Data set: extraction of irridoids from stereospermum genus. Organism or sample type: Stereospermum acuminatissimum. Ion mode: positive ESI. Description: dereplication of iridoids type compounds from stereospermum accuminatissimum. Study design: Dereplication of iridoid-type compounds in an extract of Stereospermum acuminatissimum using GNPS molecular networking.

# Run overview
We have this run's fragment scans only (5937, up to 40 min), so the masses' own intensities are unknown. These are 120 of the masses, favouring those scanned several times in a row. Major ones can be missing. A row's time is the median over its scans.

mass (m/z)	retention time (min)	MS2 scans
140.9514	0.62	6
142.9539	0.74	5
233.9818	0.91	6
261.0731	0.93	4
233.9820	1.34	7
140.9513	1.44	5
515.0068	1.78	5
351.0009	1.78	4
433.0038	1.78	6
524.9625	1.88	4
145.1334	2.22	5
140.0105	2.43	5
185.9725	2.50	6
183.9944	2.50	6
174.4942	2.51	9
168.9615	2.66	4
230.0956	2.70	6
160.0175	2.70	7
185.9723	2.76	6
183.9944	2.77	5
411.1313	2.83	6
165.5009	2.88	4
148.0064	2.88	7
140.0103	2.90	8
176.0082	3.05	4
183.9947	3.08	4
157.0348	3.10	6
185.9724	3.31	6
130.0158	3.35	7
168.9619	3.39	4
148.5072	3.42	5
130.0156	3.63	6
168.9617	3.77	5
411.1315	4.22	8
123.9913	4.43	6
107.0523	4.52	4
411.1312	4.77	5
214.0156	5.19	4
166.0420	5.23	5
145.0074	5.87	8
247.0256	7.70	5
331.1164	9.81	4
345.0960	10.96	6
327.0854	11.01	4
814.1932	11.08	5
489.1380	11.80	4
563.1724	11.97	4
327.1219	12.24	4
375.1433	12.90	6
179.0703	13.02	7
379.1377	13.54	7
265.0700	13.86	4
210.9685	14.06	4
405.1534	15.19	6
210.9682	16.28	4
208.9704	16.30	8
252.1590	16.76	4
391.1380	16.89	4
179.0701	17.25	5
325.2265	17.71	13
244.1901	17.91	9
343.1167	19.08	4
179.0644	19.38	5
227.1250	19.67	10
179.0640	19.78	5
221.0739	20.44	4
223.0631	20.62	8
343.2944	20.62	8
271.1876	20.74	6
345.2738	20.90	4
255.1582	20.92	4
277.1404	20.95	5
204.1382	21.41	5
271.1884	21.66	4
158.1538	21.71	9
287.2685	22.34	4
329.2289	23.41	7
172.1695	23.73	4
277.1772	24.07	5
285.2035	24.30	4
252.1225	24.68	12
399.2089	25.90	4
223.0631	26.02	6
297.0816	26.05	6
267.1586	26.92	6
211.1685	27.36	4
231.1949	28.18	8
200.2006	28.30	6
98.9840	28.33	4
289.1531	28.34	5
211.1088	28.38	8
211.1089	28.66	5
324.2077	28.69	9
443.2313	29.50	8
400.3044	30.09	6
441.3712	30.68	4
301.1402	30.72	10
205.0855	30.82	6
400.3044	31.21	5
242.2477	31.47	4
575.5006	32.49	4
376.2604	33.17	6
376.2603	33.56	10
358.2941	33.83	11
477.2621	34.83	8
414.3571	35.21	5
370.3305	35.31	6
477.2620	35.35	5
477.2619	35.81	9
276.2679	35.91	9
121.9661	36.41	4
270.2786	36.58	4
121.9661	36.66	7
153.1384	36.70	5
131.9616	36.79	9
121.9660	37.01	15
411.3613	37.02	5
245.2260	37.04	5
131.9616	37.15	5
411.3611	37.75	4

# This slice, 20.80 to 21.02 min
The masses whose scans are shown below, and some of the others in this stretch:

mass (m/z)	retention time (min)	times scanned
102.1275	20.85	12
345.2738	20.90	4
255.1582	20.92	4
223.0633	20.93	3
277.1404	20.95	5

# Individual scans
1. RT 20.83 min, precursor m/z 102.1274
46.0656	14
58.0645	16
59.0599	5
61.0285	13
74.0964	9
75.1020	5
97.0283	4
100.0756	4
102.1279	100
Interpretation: Tentatively Triethylamine, CCN(CC)CC (C6H15N, [M+H]+). Likely class: Organonitrogen compounds.
Fragment ions: 46.0656 C2H8N+ | 58.0645 C3H8N+ | 74.0964 C4H12N+ | 102.1279 precursor
Ranked candidates for C6H15N [M+H]+: Triethylamine, CCN(CC)CC: 69% | something else: 31%

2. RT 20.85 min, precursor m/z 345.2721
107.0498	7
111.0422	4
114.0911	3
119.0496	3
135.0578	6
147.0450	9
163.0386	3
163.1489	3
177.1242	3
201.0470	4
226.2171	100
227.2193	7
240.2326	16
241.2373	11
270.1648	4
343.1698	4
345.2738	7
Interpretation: Ion C18H37N2O4+, likely [M+H]+ of C18H36N2O4; structure open. This scan alone may not settle the call.
Fragment ions: 107.0498 C7H7O+ | 147.0450 C9H7O2+ | 226.2171 C14H28NO+ | 240.2326 C15H30NO+ | 345.2738 precursor
Ranked candidates for C18H36N2O4 [M+H]+: CCCCCCCCCCCC(=O)NCCN(CCO)CC(=O)O: 35% | CCCCCCCCCCCC(=O)N(CCO)CCNCC(=O)O: 3% | something else: 62%

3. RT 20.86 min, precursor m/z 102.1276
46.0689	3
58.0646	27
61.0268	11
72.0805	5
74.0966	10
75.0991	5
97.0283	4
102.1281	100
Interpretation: Ion C6H16N+, likely [M+H]+ of C6H15N; structure open.
Fragment ions: 58.0646 C3H8N+ | 72.0805 C4H10N+ | 74.0966 C4H12N+ | 102.1281 precursor
Ranked candidates for C6H15N [M+H]+: Triethylamine, CCN(CC)CC: 39% | something else: 61%

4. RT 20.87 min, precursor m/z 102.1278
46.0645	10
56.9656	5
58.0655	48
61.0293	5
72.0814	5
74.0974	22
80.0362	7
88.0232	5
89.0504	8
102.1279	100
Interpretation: Tentatively Triethylamine, CCN(CC)CC (C6H15N, [M+H]+). Likely class: Organonitrogen compounds. This scan alone may not settle the call.
Fragment ions: 46.0645 C2H8N+ | 58.0655 C3H8N+ | 72.0814 C4H10N+ | 74.0974 C4H12N+ | 102.1279 precursor
Ranked candidates for C6H15N [M+H]+: Triethylamine, CCN(CC)CC: 63% | something else: 37%

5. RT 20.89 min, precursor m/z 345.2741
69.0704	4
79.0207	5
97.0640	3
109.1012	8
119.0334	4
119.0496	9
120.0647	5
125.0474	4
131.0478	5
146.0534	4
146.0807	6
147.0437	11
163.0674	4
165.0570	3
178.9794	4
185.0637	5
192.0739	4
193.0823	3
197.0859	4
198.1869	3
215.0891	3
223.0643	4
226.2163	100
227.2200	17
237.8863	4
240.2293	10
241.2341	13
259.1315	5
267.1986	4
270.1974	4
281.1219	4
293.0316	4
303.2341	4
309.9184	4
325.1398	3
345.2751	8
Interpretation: Best ion formula, uncertain: C18H37N2O4+.
Fragment ions: 69.0704 C5H9+ | 109.1012 C8H13+ | 119.0334 C4H7O4+ | 119.0496 C8H7O+ | 120.0647 C4H10NO3+ | 146.0807 C6H12NO3+ | 147.0437 C9H7O2+ | 226.2163 C14H28NO+ | 345.2751 precursor
Ranked candidates for C18H36N2O4 [M+H]+: CCCCCCCCCCCC(=O)NCCN(CCO)CC(=O)O: 29% | something else: 71%

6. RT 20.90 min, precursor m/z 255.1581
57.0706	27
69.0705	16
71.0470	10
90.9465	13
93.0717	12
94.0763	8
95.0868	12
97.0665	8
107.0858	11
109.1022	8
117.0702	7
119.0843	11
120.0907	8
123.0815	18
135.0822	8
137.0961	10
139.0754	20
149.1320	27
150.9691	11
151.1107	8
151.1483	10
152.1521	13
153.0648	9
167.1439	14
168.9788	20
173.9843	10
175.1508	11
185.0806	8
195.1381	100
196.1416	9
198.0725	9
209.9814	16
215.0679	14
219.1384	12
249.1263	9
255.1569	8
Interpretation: Best ion formula, uncertain: C14H23O4+.
Fragment ions: 57.0706 C4H9+ | 69.0705 C5H9+ | 107.0858 C8H11+ | 117.0702 C9H9+ | 137.0961 C9H13O+ | 139.0754 C8H11O2+ | 149.1320 C11H17+ | 151.1483 C11H19+ | 167.1439 C11H19O+ | 185.0806 C9H13O4+ | 195.1381 C12H19O2+ | 219.1384 C14H19O2+ | 255.1569 precursor

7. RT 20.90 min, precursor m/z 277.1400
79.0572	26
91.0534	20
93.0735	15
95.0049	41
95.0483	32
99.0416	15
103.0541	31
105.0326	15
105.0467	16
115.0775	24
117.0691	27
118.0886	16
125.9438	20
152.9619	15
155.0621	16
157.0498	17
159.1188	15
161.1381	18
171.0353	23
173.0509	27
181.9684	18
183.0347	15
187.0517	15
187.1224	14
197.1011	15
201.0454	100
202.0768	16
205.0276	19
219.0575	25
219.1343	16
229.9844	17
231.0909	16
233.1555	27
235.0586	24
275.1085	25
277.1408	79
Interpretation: Ion formula C14H22NaO4+; adduct and structure open. This ion alone may not settle the call. Much of the strong signal is not assigned to this ion.

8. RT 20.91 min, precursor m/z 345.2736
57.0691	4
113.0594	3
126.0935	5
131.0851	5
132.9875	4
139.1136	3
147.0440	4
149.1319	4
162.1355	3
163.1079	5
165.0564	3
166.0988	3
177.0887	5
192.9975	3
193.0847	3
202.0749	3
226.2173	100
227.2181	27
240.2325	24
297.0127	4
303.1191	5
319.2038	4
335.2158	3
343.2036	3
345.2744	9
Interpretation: Ion C18H37N2O4+, likely [M+H]+ of C18H36N2O4; structure open.
Fragment ions: 57.0691 C4H9+ | 131.0851 C10H11+ | 163.1079 C6H15N2O3+ | 226.2173 C14H28NO+ | 240.2325 C15H30NO+ | 345.2744 precursor
Ranked candidates for C18H36N2O4 [M+H]+: CCCCCCCCCCCC(=O)NCCN(CCO)CC(=O)O: 49% | CCCCCCCCCCCC(=O)N(CCO)CCNCC(=O)O: 4% | something else: 47%

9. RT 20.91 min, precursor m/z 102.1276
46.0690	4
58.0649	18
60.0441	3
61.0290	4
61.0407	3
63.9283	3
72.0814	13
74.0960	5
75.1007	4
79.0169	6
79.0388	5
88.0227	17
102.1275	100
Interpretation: Ion formula C6H16N+; adduct and structure open. This scan alone may not settle the call.

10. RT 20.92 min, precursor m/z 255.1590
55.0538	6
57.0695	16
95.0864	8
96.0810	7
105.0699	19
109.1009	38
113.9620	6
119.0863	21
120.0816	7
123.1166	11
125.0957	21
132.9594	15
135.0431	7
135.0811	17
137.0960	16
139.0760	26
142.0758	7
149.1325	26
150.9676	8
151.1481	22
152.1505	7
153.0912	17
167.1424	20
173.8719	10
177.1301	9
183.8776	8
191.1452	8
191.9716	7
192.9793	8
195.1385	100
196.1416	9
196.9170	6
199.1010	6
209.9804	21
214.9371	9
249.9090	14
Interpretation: Best ion formula, uncertain: C14H23O4+.
Fragment ions: 55.0538 C4H7+ | 57.0695 C4H9+ | 95.0864 C7H11+ | 105.0699 C8H9+ | 109.1009 C8H13+ | 119.0863 C9H11+ | 123.1166 C9H15+ | 125.0957 C8H13O+ | 135.0431 C8H7O2+ | 135.0811 C9H11O+ | 137.0960 C9H13O+ | 139.0760 C8H11O2+ | 149.1325 C11H17+ | 151.1481 C11H19+ | 153.0912 C9H13O2+ | 167.1424 C11H19O+ | 195.1385 C12H19O2+

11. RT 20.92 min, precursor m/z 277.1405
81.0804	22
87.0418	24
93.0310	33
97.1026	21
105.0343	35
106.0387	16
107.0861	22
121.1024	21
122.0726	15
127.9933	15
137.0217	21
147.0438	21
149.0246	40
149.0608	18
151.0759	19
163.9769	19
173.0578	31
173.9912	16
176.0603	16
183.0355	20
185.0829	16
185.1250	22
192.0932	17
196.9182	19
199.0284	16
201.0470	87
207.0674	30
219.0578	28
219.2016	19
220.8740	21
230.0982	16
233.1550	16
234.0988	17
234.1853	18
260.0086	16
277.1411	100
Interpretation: Ion formula C14H22NaO4+; adduct and structure open. This ion alone may not settle the call.

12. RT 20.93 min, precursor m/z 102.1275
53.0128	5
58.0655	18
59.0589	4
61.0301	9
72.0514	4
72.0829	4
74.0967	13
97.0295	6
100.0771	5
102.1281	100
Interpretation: Ion formula C6H16N+; adduct and structure open. This scan alone may not settle the call.

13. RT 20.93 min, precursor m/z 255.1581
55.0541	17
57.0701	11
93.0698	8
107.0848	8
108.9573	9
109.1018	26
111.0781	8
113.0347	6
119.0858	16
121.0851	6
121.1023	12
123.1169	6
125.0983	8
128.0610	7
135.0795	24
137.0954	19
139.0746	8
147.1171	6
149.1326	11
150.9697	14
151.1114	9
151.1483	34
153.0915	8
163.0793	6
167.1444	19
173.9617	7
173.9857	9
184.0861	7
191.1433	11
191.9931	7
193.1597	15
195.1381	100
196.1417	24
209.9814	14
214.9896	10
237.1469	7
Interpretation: Ion C14H23O4+, likely [M+H]+ of C14H22O4; structure open.
Fragment ions: 55.0541 C4H7+ | 57.0701 C4H9+ | 93.0698 C7H9+ | 107.0848 C8H11+ | 109.1018 C8H13+ | 119.0858 C9H11+ | 121.0851 C5H13O3+ | 123.1169 C9H15+ | 137.0954 C9H13O+ | 139.0746 C8H11O2+ | 147.1171 C11H15+ | 149.1326 C11H17+ | 151.1114 C10H15O+ | 151.1483 C11H19+ | 153.0915 C9H13O2+ | 191.1433 C13H19O+ | 193.1597 C13H21O+ | 195.1381 C12H19O2+

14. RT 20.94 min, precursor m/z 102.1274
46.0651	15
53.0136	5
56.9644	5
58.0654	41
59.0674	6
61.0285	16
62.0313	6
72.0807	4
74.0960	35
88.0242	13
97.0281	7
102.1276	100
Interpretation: [M+H]+ of C6H15N, probably Triethylamine, CCN(CC)CC.
Fragment ions: 46.0651 C2H8N+ | 58.0654 C3H8N+ | 72.0807 C4H10N+ | 74.0960 C4H12N+ | 102.1276 precursor
Ranked candidates for C6H15N [M+H]+: Triethylamine, CCN(CC)CC: 71% | something else: 29%

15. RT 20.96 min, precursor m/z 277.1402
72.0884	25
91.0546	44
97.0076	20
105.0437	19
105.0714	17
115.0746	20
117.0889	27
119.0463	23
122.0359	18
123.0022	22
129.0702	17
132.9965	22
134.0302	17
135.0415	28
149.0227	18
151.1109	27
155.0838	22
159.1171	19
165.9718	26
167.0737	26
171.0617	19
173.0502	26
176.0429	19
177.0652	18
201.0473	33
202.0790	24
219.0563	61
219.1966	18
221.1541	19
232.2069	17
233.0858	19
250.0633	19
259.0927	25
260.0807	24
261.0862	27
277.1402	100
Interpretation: Elutes with scan 13, and together they fit one molecule, C14H22O4, as [M+H]+ there and [M+Na]+ here. So this ion is probably C14H22NaO4+.

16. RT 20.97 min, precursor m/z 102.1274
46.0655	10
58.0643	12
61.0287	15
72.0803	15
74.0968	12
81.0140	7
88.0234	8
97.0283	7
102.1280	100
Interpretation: Ion formula C6H16N+; adduct and structure open. Likely class: Organonitrogen compounds.
Fragment ions: 46.0655 C2H8N+ | 58.0643 C3H8N+ | 72.0803 C4H10N+ | 74.0968 C4H12N+ | 102.1280 precursor

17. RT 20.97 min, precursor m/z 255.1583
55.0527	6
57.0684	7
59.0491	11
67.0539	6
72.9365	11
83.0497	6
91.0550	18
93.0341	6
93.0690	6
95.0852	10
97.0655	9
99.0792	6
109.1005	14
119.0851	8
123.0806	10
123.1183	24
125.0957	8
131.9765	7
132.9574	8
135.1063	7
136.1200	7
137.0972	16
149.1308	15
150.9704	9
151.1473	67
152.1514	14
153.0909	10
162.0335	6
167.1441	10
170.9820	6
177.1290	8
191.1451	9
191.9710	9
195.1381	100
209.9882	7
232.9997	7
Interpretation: Ion formula C14H23O4+; adduct and structure open.
Fragment ions: 59.0491 C3H7O+ | 67.0539 C5H7+ | 83.0497 C5H7O+ | 91.0550 C7H7+ | 93.0341 C6H5O+ | 93.0690 C7H9+ | 95.0852 C7H11+ | 97.0655 C6H9O+ | 109.1005 C8H13+ | 119.0851 C9H11+ | 123.0806 C8H11O+ | 125.0957 C8H13O+ | 151.1473 C11H19+ | 153.0909 C9H13O2+ | 167.1441 C11H19O+ | 195.1381 C12H19O2+

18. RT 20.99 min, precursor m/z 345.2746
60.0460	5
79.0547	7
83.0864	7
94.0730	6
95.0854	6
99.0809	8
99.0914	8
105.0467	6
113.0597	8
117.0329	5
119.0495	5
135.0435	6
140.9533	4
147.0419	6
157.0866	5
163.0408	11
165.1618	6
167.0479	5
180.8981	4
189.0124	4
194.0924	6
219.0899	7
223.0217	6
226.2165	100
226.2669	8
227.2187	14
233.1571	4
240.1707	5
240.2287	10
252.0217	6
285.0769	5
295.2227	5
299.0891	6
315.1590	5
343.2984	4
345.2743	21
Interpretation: Ion C18H37N2O4+, likely [M+H]+ of C18H36N2O4; structure open. This scan alone may not settle the call.
Fragment ions: 79.0547 C6H7+ | 83.0864 C6H11+ | 95.0854 C7H11+ | 99.0809 C6H11O+ | 99.0914 C5H11N2+ | 113.0597 C6H9O2+ | 117.0329 C8H5O+ | 119.0495 C8H7O+ | 135.0435 C8H7O2+ | 157.0866 C8H13O3+ | 226.2165 C14H28NO+ | 345.2743 precursor
Ranked candidates for C18H36N2O4 [M+H]+: CCCCCCCCCCCC(=O)NCCN(CCO)CC(=O)O: 35% | CCCCCCCCCCCC(=O)N(CCO)CCNCC(=O)O: 3% | something else: 62%

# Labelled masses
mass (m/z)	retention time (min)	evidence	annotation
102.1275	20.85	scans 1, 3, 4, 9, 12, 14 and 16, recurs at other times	likely Triethylamine, C6H15N [M+H]+, usually a lab contaminant (perhaps background, or a peak's tail)
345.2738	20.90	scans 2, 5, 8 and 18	probably C18H36N2O4 [M+H]+
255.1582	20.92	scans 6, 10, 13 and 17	probably C14H22O4 [M+H]+
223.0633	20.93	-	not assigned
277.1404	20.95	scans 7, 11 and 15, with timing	probably [M+Na]+ of the molecule that gives 255.1582 (C14H22O4)

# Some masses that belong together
- At 20.92 min, 2 masses probably come from one molecule, C14H22O4: 255.1582 [M+H]+ and 277.1404 [M+Na]+.